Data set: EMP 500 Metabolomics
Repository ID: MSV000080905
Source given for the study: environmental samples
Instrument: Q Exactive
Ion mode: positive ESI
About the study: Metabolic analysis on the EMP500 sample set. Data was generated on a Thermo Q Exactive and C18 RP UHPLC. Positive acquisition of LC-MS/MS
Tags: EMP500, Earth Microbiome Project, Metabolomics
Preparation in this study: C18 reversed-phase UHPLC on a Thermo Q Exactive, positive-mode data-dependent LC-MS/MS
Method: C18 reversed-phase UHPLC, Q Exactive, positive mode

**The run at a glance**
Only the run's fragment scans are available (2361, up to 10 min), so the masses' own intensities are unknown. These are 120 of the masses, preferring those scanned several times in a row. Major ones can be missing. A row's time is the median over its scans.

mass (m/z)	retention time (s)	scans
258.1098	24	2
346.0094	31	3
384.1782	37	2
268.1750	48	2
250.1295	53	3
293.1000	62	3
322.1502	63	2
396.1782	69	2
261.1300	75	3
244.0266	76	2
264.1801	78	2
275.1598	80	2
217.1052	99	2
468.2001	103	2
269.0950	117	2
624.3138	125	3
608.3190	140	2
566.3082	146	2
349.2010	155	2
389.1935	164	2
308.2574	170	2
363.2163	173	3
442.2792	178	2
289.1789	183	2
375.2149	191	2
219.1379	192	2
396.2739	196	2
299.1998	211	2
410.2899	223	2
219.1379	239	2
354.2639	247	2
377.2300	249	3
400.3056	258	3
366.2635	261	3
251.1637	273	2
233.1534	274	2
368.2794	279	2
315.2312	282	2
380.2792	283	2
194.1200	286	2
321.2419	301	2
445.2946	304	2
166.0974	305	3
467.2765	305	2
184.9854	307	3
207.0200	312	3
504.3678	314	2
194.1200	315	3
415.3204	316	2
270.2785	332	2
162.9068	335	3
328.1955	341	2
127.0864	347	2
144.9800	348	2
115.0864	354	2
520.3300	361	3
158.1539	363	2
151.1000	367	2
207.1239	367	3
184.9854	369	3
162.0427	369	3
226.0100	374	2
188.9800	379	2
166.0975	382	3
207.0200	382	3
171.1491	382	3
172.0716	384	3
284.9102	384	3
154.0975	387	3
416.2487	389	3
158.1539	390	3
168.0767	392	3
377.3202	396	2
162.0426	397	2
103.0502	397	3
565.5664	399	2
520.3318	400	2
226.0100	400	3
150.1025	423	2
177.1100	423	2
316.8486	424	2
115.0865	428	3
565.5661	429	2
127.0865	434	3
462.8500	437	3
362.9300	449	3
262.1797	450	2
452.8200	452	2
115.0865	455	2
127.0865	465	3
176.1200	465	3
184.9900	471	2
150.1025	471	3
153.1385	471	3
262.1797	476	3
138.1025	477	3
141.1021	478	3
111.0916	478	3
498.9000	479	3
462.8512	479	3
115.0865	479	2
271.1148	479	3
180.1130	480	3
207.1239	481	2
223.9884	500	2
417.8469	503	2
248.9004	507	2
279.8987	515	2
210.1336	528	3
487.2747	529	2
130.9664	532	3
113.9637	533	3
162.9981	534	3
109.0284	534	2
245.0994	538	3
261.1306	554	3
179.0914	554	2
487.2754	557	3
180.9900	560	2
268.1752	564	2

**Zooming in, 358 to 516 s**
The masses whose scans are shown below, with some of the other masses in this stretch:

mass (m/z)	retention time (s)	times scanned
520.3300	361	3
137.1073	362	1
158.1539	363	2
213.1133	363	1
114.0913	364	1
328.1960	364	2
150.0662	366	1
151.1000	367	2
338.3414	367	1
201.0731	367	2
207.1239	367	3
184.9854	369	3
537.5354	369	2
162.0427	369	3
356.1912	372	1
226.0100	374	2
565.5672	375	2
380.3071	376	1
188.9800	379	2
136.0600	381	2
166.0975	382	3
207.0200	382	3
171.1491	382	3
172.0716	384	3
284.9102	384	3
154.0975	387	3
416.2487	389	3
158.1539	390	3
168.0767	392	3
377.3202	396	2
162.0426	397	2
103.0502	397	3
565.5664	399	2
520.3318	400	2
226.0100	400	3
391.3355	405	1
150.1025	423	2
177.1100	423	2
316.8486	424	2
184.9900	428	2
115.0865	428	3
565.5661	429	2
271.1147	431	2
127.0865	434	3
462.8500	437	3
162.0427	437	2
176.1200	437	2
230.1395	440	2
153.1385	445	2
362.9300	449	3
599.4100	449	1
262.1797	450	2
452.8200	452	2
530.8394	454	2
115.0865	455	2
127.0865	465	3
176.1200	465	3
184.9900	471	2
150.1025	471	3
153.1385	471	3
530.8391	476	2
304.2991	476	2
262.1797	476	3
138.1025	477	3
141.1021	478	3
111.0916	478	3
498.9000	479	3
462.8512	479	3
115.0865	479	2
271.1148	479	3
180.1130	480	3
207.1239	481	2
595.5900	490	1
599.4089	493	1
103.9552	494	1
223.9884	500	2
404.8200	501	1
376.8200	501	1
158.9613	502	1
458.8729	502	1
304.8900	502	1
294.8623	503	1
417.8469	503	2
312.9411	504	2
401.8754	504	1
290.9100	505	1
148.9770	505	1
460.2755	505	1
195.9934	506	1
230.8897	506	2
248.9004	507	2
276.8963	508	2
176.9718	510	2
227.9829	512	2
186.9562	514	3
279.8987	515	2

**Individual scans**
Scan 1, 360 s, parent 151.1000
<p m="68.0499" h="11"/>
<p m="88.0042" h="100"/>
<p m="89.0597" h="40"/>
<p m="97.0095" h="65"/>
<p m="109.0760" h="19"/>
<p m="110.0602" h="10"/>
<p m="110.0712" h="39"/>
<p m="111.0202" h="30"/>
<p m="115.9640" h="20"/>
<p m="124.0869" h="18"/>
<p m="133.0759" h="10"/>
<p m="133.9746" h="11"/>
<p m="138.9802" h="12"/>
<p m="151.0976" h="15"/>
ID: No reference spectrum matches. Formula: undetermined. Fragments with one fitting formula: 110.0602 C6H8NO+, 68.0499 C4H6N+.

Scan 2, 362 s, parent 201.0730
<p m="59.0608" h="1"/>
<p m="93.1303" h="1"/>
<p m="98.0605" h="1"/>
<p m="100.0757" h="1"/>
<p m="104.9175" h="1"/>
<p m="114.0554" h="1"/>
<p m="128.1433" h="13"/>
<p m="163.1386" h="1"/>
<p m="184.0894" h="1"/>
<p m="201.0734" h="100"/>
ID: Ion formula probably C8H10N4NaO+. This ion alone may not settle the call.

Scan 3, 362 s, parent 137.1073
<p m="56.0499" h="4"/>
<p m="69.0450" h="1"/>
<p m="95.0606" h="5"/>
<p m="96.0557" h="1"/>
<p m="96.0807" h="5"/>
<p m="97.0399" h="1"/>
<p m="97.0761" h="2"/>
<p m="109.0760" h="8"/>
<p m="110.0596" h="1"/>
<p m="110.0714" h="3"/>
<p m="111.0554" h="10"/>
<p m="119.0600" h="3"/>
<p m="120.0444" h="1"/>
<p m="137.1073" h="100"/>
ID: The ion is C8H13N2+.
Peaks: 137.1073 C8H13N2+ (precursor); 109.0760 C6H9N2+; 97.0761 C5H9N2+; 96.0807 C6H10N+; 95.0606 C5H7N2+; 69.0450 C3H5N2+; 56.0499 C3H6N+

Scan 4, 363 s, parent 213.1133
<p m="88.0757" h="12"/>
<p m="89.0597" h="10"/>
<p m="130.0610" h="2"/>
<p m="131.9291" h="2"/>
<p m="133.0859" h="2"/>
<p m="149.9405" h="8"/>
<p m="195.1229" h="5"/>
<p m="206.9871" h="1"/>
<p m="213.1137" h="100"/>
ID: Likely inorganic or metal-containing ion. This scan alone may not settle the call.

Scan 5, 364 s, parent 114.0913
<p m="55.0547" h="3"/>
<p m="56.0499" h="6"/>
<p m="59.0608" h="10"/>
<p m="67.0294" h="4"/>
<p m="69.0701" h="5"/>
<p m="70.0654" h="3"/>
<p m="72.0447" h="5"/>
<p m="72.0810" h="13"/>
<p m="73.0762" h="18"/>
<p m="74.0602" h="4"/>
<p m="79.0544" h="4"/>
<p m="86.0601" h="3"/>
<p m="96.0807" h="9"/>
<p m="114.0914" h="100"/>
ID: C6H12NO+; most likely C6H11NO as [M+H]+. No structure assigned.
Structure candidates for C6H11NO [M+H]+, most likely first: Caprolactam, OC1=NCCCCC1: 0.22; 3-iminohexan-2-one, CCCC(=N)C(C)=O: 0.07; 4-iminohexan-2-one, CCC(=N)CC(C)=O: 0.04; not listed: 0.67
Peaks: 114.0914 C6H12NO+ (precursor); 96.0807 C6H10N+; 86.0601 C4H8NO+; 79.0544 C6H7+; 74.0602 C3H8NO+; 72.0810 C4H10N+; 72.0447 C3H6NO+; 70.0654 C4H8N+; 69.0701 C5H9+; 56.0499 C3H6N+; 55.0547 C4H7+

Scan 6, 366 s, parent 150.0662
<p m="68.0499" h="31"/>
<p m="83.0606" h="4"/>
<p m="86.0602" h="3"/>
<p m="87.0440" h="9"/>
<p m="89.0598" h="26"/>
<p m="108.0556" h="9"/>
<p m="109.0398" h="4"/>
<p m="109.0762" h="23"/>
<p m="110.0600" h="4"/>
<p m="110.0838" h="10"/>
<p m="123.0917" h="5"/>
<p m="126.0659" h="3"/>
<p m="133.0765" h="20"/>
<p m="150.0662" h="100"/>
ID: Ion formula probably C7H8N3O+.

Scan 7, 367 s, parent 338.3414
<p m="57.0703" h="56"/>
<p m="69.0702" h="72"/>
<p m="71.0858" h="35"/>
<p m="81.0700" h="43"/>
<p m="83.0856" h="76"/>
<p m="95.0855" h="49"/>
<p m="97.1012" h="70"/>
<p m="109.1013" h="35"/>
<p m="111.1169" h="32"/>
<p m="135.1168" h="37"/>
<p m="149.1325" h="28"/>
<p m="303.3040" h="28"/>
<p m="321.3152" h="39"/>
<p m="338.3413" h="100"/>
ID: C22H44NO+; most likely C22H43NO as [M+H]+. No structure assigned. Likely class: Fatty Acyls.
Peaks: 338.3413 C22H44NO+ (precursor); 321.3152 C22H41O+; 303.3040 C22H39+; 149.1325 C11H17+; 135.1168 C10H15+; 111.1169 C8H15+; 109.1013 C8H13+; 97.1012 C7H13+; 95.0855 C7H11+; 83.0856 C6H11+; 81.0700 C6H9+; 71.0858 C5H11+; 69.0702 C5H9+; 57.0703 C4H9+

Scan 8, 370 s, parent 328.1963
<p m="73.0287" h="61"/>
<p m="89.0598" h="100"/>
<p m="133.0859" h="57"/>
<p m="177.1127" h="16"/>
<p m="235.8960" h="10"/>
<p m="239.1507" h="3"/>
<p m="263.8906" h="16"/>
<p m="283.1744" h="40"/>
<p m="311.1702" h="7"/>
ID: [M+NH4]+ of C13H26O8, probably O=COCCOCCOCCOCCOCCOCCO. Likely class: Carboxylic acids and derivatives.
Structure candidates for C13H26O8 [M+NH4]+, most likely first: O=COCCOCCOCCOCCOCCOCCO: 0.75; not listed: 0.25
Peaks: 311.1702 C13H27O8+; 283.1744 C12H27O7+; 177.1127 C8H17O4+ (*CCOCCOCCOCCO); 133.0859 C6H13O3+ (*CCOCCOCCO); 89.0598 C4H9O2+ (*CCOCCO); 73.0287 C3H5O2+

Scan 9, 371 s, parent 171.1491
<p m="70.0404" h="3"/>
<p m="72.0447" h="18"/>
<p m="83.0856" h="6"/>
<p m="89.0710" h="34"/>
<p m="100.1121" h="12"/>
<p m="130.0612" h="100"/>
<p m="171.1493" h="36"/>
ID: C9H19N2O+; most likely C9H18N2O as [M+H]+. No structure assigned.

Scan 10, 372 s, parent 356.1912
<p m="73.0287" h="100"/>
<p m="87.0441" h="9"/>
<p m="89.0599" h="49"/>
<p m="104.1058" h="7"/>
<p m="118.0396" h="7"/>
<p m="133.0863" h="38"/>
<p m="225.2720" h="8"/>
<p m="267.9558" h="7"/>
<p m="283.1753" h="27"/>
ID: C14H30NO9+; most likely C14H26O9 as [M+NH4]+. No structure assigned.
Structure candidates for C14H26O9 [M+NH4]+, most likely first: O=C(O)CCOCCOCCOCCOCCOCCC(=O)O: 0.34; O=COCCOCCOCCOCCOCCOCCOC=O (in silico): 0.06; not listed: 0.60
Peaks: 283.1753 C12H27O7+; 133.0863 C6H13O3+; 89.0599 C4H9O2+; 87.0441 C4H7O2+; 73.0287 C3H5O2+

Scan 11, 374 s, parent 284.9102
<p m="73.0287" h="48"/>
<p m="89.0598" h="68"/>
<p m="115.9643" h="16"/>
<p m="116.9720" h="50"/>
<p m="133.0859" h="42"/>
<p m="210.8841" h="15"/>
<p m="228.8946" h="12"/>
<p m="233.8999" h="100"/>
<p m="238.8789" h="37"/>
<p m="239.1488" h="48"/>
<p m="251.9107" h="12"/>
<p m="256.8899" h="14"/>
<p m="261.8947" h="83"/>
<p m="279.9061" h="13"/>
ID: Likely inorganic or metal-containing ion.

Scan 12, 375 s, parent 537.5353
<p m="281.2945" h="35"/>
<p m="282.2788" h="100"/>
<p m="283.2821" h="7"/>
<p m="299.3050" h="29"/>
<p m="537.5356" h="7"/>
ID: Tentatively N-[2-(hexadecanoylamino)ethyl]hexadecanamide, CCCCCCCCCCCCCCCC(=O)NCCNC(=O)CCCCCCCCCCCCCCC or a related isomer (C34H68N2O2, [M+H]+). Likely class: Fatty Acyls.
Peaks: 537.5356 C34H69N2O2+ (precursor); 299.3050 C18H39N2O+; 282.2788 C18H36NO+; 281.2945 C18H37N2+

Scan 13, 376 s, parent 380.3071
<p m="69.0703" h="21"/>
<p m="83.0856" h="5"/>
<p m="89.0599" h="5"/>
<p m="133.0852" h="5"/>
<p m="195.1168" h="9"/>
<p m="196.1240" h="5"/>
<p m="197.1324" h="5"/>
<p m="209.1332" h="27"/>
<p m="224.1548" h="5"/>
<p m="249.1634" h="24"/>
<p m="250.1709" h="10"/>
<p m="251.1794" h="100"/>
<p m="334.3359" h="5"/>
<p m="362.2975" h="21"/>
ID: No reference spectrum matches. Formula: undetermined. Losses from the precursor: H2O to 362.2975. Fragments with one fitting formula: 69.0703 C5H9+.

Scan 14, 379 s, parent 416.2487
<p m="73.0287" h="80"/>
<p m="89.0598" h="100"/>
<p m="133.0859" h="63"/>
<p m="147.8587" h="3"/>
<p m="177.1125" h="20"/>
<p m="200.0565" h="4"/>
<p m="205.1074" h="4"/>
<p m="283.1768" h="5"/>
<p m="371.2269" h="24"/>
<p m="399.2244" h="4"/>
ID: C17H38NO10+; most likely C17H34O10 as [M+NH4]+. No structure assigned. Likely class: Carboxylic acids and derivatives.
Structure candidates for C17H34O10 [M+NH4]+, most likely first: O=COCCOCCOCCOCCOCCOCCOCCOCCO (in silico): 0.21; not listed: 0.79
Peaks: 371.2269 C16H35O9+; 177.1125 C8H17O4+; 133.0859 C6H13O3+; 89.0598 C4H9O2+; 73.0287 C3H5O2+

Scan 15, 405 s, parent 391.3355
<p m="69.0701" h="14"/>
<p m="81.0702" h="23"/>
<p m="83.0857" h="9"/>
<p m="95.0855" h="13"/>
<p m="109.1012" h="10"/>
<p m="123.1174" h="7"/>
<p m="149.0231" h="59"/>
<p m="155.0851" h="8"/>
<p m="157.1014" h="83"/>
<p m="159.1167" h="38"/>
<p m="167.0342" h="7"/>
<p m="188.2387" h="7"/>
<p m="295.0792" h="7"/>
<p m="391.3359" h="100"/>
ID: Ion formula probably C27H44Na+. This ion alone may not settle the call.
Peaks: 391.3359 C27H44Na+ (precursor); 159.1167 C12H15+; 157.1014 C12H13+; 123.1174 C9H15+; 109.1012 C8H13+; 95.0855 C7H11+; 83.0857 C6H11+; 81.0702 C6H9+; 69.0701 C5H9+

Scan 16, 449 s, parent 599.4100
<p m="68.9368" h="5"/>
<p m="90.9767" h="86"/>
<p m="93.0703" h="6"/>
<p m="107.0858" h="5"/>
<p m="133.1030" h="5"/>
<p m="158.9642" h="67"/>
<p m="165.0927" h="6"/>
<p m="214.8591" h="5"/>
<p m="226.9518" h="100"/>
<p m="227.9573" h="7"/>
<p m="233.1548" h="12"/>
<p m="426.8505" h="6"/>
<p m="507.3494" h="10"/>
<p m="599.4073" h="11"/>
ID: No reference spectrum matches. Formula: undetermined. Fragments with one fitting formula: 107.0858 C8H11+, 93.0703 C7H9+.

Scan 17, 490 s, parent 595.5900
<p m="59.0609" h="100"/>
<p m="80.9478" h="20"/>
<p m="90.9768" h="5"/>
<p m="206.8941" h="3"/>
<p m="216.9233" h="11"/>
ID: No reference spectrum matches. Ranked ion formulas (unconfirmed): C41H75N2+ 0.11. Fragments with one fitting formula: 59.0609 C2H7N2+.

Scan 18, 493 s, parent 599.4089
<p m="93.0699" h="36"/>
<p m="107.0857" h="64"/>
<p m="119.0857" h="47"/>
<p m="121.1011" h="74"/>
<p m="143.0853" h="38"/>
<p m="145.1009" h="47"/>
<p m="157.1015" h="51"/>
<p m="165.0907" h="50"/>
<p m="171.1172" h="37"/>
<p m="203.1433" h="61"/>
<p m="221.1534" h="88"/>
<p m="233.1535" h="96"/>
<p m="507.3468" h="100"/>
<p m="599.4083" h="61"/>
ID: Ion formula probably C40H55O4+.
Peaks: 599.4083 C40H55O4+ (precursor); 507.3468 C33H47O4+; 233.1535 C15H21O2+; 221.1534 C14H21O2+; 203.1433 C14H19O+; 171.1172 C13H15+; 165.0907 C10H13O2+; 157.1015 C12H13+; 145.1009 C11H13+; 143.0853 C11H11+; 121.1011 C9H13+; 119.0857 C9H11+; 107.0857 C8H11+; 93.0699 C7H9+

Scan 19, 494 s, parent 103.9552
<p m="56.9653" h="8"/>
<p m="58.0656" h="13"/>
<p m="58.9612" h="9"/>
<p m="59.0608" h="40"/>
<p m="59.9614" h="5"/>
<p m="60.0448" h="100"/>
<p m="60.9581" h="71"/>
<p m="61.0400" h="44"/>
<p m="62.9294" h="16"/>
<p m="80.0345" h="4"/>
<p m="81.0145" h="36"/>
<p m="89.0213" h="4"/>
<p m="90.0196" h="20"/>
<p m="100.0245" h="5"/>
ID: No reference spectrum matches. Formula: undetermined.

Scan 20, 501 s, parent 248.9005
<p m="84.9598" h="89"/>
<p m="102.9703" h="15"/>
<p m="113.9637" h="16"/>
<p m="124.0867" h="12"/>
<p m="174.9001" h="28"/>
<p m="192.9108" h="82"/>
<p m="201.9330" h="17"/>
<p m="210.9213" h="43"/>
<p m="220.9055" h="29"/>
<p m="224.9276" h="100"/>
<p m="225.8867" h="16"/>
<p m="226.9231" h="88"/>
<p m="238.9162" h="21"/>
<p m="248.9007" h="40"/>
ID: Likely inorganic or metal-containing ion.

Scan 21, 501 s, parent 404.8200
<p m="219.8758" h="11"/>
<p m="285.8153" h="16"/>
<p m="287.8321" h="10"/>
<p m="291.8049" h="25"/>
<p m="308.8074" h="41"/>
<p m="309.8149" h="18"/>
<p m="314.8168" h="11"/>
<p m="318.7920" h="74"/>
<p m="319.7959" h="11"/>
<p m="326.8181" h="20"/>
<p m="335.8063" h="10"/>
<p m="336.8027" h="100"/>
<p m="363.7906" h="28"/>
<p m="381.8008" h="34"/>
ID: Likely inorganic or metal-containing ion.

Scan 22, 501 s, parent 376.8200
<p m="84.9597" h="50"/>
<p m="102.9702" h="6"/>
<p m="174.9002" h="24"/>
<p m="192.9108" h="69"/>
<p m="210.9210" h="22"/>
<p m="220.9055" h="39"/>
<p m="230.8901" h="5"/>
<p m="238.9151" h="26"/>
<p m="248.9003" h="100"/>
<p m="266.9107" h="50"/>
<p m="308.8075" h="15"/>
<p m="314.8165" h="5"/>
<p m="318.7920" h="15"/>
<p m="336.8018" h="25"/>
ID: Likely inorganic or metal-containing ion.

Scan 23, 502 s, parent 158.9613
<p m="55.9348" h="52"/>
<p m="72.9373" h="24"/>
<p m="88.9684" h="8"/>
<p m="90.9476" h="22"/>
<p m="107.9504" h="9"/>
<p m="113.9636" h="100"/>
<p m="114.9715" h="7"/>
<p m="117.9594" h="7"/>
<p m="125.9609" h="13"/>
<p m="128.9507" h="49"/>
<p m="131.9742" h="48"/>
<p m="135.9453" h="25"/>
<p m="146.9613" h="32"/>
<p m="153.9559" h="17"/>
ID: Likely salt cluster ion.

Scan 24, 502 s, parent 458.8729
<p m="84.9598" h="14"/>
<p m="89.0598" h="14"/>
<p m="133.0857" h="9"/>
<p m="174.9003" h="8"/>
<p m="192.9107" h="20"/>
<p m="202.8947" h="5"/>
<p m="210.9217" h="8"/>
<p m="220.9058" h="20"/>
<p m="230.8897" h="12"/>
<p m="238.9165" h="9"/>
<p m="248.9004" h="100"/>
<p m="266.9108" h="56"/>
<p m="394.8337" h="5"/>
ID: Likely inorganic or metal-containing ion.

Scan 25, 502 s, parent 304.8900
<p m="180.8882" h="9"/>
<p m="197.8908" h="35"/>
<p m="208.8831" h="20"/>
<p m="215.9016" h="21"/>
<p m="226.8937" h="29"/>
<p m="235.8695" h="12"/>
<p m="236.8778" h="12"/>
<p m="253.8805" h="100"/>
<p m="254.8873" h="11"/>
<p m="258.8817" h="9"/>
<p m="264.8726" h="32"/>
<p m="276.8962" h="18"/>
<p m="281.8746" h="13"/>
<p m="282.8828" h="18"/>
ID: Likely inorganic or metal-containing ion.

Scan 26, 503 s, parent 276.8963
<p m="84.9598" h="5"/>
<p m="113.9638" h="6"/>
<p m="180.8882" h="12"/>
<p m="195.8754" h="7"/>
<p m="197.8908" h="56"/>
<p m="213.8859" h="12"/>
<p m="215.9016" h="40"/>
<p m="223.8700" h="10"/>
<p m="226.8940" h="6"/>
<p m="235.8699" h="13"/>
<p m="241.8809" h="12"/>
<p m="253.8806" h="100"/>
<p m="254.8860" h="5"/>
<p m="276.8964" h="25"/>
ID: Likely inorganic or metal-containing ion.

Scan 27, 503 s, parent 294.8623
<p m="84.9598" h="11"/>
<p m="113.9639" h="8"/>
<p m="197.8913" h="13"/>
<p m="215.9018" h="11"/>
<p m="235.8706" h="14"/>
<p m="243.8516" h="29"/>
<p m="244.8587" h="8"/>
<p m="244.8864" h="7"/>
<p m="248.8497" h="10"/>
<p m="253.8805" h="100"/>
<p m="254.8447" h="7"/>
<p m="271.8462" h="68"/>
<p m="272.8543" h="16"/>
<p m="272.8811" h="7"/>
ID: Likely inorganic or metal-containing ion.

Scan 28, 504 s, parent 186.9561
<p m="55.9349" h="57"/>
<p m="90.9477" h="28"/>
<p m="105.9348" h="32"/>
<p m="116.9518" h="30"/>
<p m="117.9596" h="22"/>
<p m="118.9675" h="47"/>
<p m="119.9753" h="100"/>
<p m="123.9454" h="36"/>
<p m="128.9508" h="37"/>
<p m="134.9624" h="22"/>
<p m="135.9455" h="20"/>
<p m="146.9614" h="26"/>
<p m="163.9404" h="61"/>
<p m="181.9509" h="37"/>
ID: Likely inorganic or metal-containing ion.

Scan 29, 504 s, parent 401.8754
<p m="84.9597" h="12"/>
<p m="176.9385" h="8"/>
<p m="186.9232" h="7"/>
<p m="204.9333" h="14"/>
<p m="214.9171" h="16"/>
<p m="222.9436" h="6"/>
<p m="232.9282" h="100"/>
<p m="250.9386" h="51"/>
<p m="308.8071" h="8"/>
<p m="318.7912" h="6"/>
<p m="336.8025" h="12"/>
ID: Likely inorganic or metal-containing ion.

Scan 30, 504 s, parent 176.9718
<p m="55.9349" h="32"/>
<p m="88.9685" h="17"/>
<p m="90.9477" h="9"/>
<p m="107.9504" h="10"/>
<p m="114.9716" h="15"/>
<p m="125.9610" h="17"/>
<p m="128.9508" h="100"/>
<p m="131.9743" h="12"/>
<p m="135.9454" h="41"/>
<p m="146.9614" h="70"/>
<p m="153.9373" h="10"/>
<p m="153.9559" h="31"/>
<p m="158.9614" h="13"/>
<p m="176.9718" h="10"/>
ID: Likely inorganic or metal-containing ion.

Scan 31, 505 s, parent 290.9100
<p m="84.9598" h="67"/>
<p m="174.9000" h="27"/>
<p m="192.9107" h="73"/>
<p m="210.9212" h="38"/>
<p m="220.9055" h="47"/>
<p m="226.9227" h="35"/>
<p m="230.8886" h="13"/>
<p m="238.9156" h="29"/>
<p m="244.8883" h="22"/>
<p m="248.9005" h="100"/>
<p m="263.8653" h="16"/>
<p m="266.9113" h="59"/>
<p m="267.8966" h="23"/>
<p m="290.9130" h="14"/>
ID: Likely inorganic or metal-containing ion.

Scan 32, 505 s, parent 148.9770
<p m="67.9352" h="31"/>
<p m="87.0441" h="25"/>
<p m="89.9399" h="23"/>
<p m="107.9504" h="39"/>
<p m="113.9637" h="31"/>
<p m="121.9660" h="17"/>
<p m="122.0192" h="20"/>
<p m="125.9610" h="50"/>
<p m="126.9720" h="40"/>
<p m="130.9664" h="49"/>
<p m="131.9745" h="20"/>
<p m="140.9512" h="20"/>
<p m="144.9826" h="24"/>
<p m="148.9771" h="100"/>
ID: Likely inorganic or metal-containing ion.

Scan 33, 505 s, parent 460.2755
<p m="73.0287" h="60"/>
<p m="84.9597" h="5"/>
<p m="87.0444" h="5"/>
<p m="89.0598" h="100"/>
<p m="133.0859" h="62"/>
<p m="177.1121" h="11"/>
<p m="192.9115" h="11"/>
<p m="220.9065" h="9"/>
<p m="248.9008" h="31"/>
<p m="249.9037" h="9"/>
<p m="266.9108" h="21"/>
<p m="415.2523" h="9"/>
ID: C19H42NO11+; most likely C19H38O11 as [M+NH4]+. No structure assigned. This scan alone may not settle the call.
Structure candidates for C19H38O11 [M+NH4]+, most likely first: O=COCCOCCOCCOCCOCCOCCOCCOCCOCCO (in silico): 0.17; not listed: 0.83
Peaks: 415.2523 C18H39O10+; 177.1121 C8H17O4+; 133.0859 C6H13O3+; 89.0598 C4H9O2+; 87.0444 C4H7O2+; 73.0287 C3H5O2+

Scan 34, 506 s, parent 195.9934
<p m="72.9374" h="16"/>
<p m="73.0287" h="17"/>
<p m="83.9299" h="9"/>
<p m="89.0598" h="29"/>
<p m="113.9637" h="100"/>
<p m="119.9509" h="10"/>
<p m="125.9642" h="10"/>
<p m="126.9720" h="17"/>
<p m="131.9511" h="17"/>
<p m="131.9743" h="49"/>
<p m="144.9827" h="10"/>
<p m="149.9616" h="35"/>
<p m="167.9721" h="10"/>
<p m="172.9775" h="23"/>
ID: Likely inorganic or metal-containing ion.

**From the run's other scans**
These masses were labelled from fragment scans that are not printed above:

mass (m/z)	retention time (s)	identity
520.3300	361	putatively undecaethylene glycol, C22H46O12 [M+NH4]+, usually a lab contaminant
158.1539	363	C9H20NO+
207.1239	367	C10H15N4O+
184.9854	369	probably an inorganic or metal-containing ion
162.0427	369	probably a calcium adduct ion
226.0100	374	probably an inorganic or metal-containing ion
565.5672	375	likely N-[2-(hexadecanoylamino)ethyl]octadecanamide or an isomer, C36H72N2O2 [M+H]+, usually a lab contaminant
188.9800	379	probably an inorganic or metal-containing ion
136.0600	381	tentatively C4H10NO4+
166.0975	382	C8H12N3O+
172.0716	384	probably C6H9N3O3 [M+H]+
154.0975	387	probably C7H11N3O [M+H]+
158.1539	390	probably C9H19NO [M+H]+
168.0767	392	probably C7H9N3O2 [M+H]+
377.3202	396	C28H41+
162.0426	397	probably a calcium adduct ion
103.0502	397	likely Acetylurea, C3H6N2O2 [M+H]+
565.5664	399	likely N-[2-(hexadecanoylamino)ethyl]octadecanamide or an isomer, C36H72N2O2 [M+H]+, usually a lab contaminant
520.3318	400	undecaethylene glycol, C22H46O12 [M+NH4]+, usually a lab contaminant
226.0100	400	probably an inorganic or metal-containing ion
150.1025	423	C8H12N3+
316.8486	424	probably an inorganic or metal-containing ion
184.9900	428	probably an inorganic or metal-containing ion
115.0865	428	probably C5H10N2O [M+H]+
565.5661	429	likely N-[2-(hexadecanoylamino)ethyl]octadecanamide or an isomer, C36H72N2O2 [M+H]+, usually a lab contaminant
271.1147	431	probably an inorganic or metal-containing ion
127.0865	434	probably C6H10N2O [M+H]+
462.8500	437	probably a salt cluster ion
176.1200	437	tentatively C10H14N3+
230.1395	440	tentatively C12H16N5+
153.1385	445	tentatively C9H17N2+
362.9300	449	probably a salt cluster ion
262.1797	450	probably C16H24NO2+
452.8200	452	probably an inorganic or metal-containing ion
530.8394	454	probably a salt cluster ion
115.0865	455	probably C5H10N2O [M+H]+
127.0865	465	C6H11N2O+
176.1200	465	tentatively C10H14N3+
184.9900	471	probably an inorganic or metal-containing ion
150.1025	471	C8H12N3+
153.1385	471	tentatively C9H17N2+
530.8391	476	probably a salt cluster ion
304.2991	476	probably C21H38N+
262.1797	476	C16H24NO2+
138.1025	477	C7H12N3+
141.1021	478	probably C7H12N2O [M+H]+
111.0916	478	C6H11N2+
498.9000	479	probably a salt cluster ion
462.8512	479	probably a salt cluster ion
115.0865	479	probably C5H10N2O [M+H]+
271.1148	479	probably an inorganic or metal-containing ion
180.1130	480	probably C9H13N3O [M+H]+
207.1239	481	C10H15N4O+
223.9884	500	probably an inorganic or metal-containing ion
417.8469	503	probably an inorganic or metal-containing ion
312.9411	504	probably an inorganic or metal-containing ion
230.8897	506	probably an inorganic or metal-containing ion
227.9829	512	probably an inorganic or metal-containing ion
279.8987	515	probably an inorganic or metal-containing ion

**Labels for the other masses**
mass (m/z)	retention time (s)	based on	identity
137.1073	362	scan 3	C8H13N2+
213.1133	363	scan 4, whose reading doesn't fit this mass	no label
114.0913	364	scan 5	probably C6H11NO [M+H]+
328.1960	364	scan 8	likely O=COCCOCCOCCOCCOCCOCCO, C13H26O8 [M+NH4]+, usually a lab contaminant
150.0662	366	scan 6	tentatively C7H8N3O+
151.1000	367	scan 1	no label
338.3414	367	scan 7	probably C22H43NO [M+H]+
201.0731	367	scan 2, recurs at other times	tentatively C8H10N4NaO+ (perhaps background, or a peak's tail)
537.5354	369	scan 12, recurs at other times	tentatively N-[2-(hexadecanoylamino)ethyl]hexadecanamide or an isomer, C34H68N2O2 [M+H]+, usually a lab contaminant (perhaps background, or a peak's tail)
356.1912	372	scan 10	probably C14H26O9 [M+NH4]+
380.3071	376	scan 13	no label
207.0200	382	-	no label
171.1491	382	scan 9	probably C9H18N2O [M+H]+
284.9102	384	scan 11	probably an inorganic or metal-containing ion
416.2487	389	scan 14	probably C17H34O10 [M+NH4]+
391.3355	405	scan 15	tentatively C27H44Na+
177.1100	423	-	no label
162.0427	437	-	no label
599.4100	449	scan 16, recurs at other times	no label (perhaps background, or a peak's tail)
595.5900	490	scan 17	no label
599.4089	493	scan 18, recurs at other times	tentatively C40H55O4+ (perhaps background, or a peak's tail)
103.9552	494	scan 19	no label
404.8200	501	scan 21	probably an inorganic or metal-containing ion
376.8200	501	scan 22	probably an inorganic or metal-containing ion
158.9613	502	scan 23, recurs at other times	probably a salt cluster ion (perhaps background, or a peak's tail)
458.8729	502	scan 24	probably an inorganic or metal-containing ion
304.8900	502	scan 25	probably an inorganic or metal-containing ion
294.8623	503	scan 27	probably an inorganic or metal-containing ion
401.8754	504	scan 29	probably an inorganic or metal-containing ion
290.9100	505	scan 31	probably an inorganic or metal-containing ion
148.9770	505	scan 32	probably an inorganic or metal-containing ion
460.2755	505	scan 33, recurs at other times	probably C19H38O11 [M+NH4]+ (perhaps background, or a peak's tail)
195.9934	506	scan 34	probably an inorganic or metal-containing ion
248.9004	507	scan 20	probably an inorganic or metal-containing ion
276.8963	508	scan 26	probably an inorganic or metal-containing ion
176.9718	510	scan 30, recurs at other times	probably an inorganic or metal-containing ion (perhaps background, or a peak's tail)
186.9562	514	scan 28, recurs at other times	probably an inorganic or metal-containing ion (perhaps background, or a peak's tail)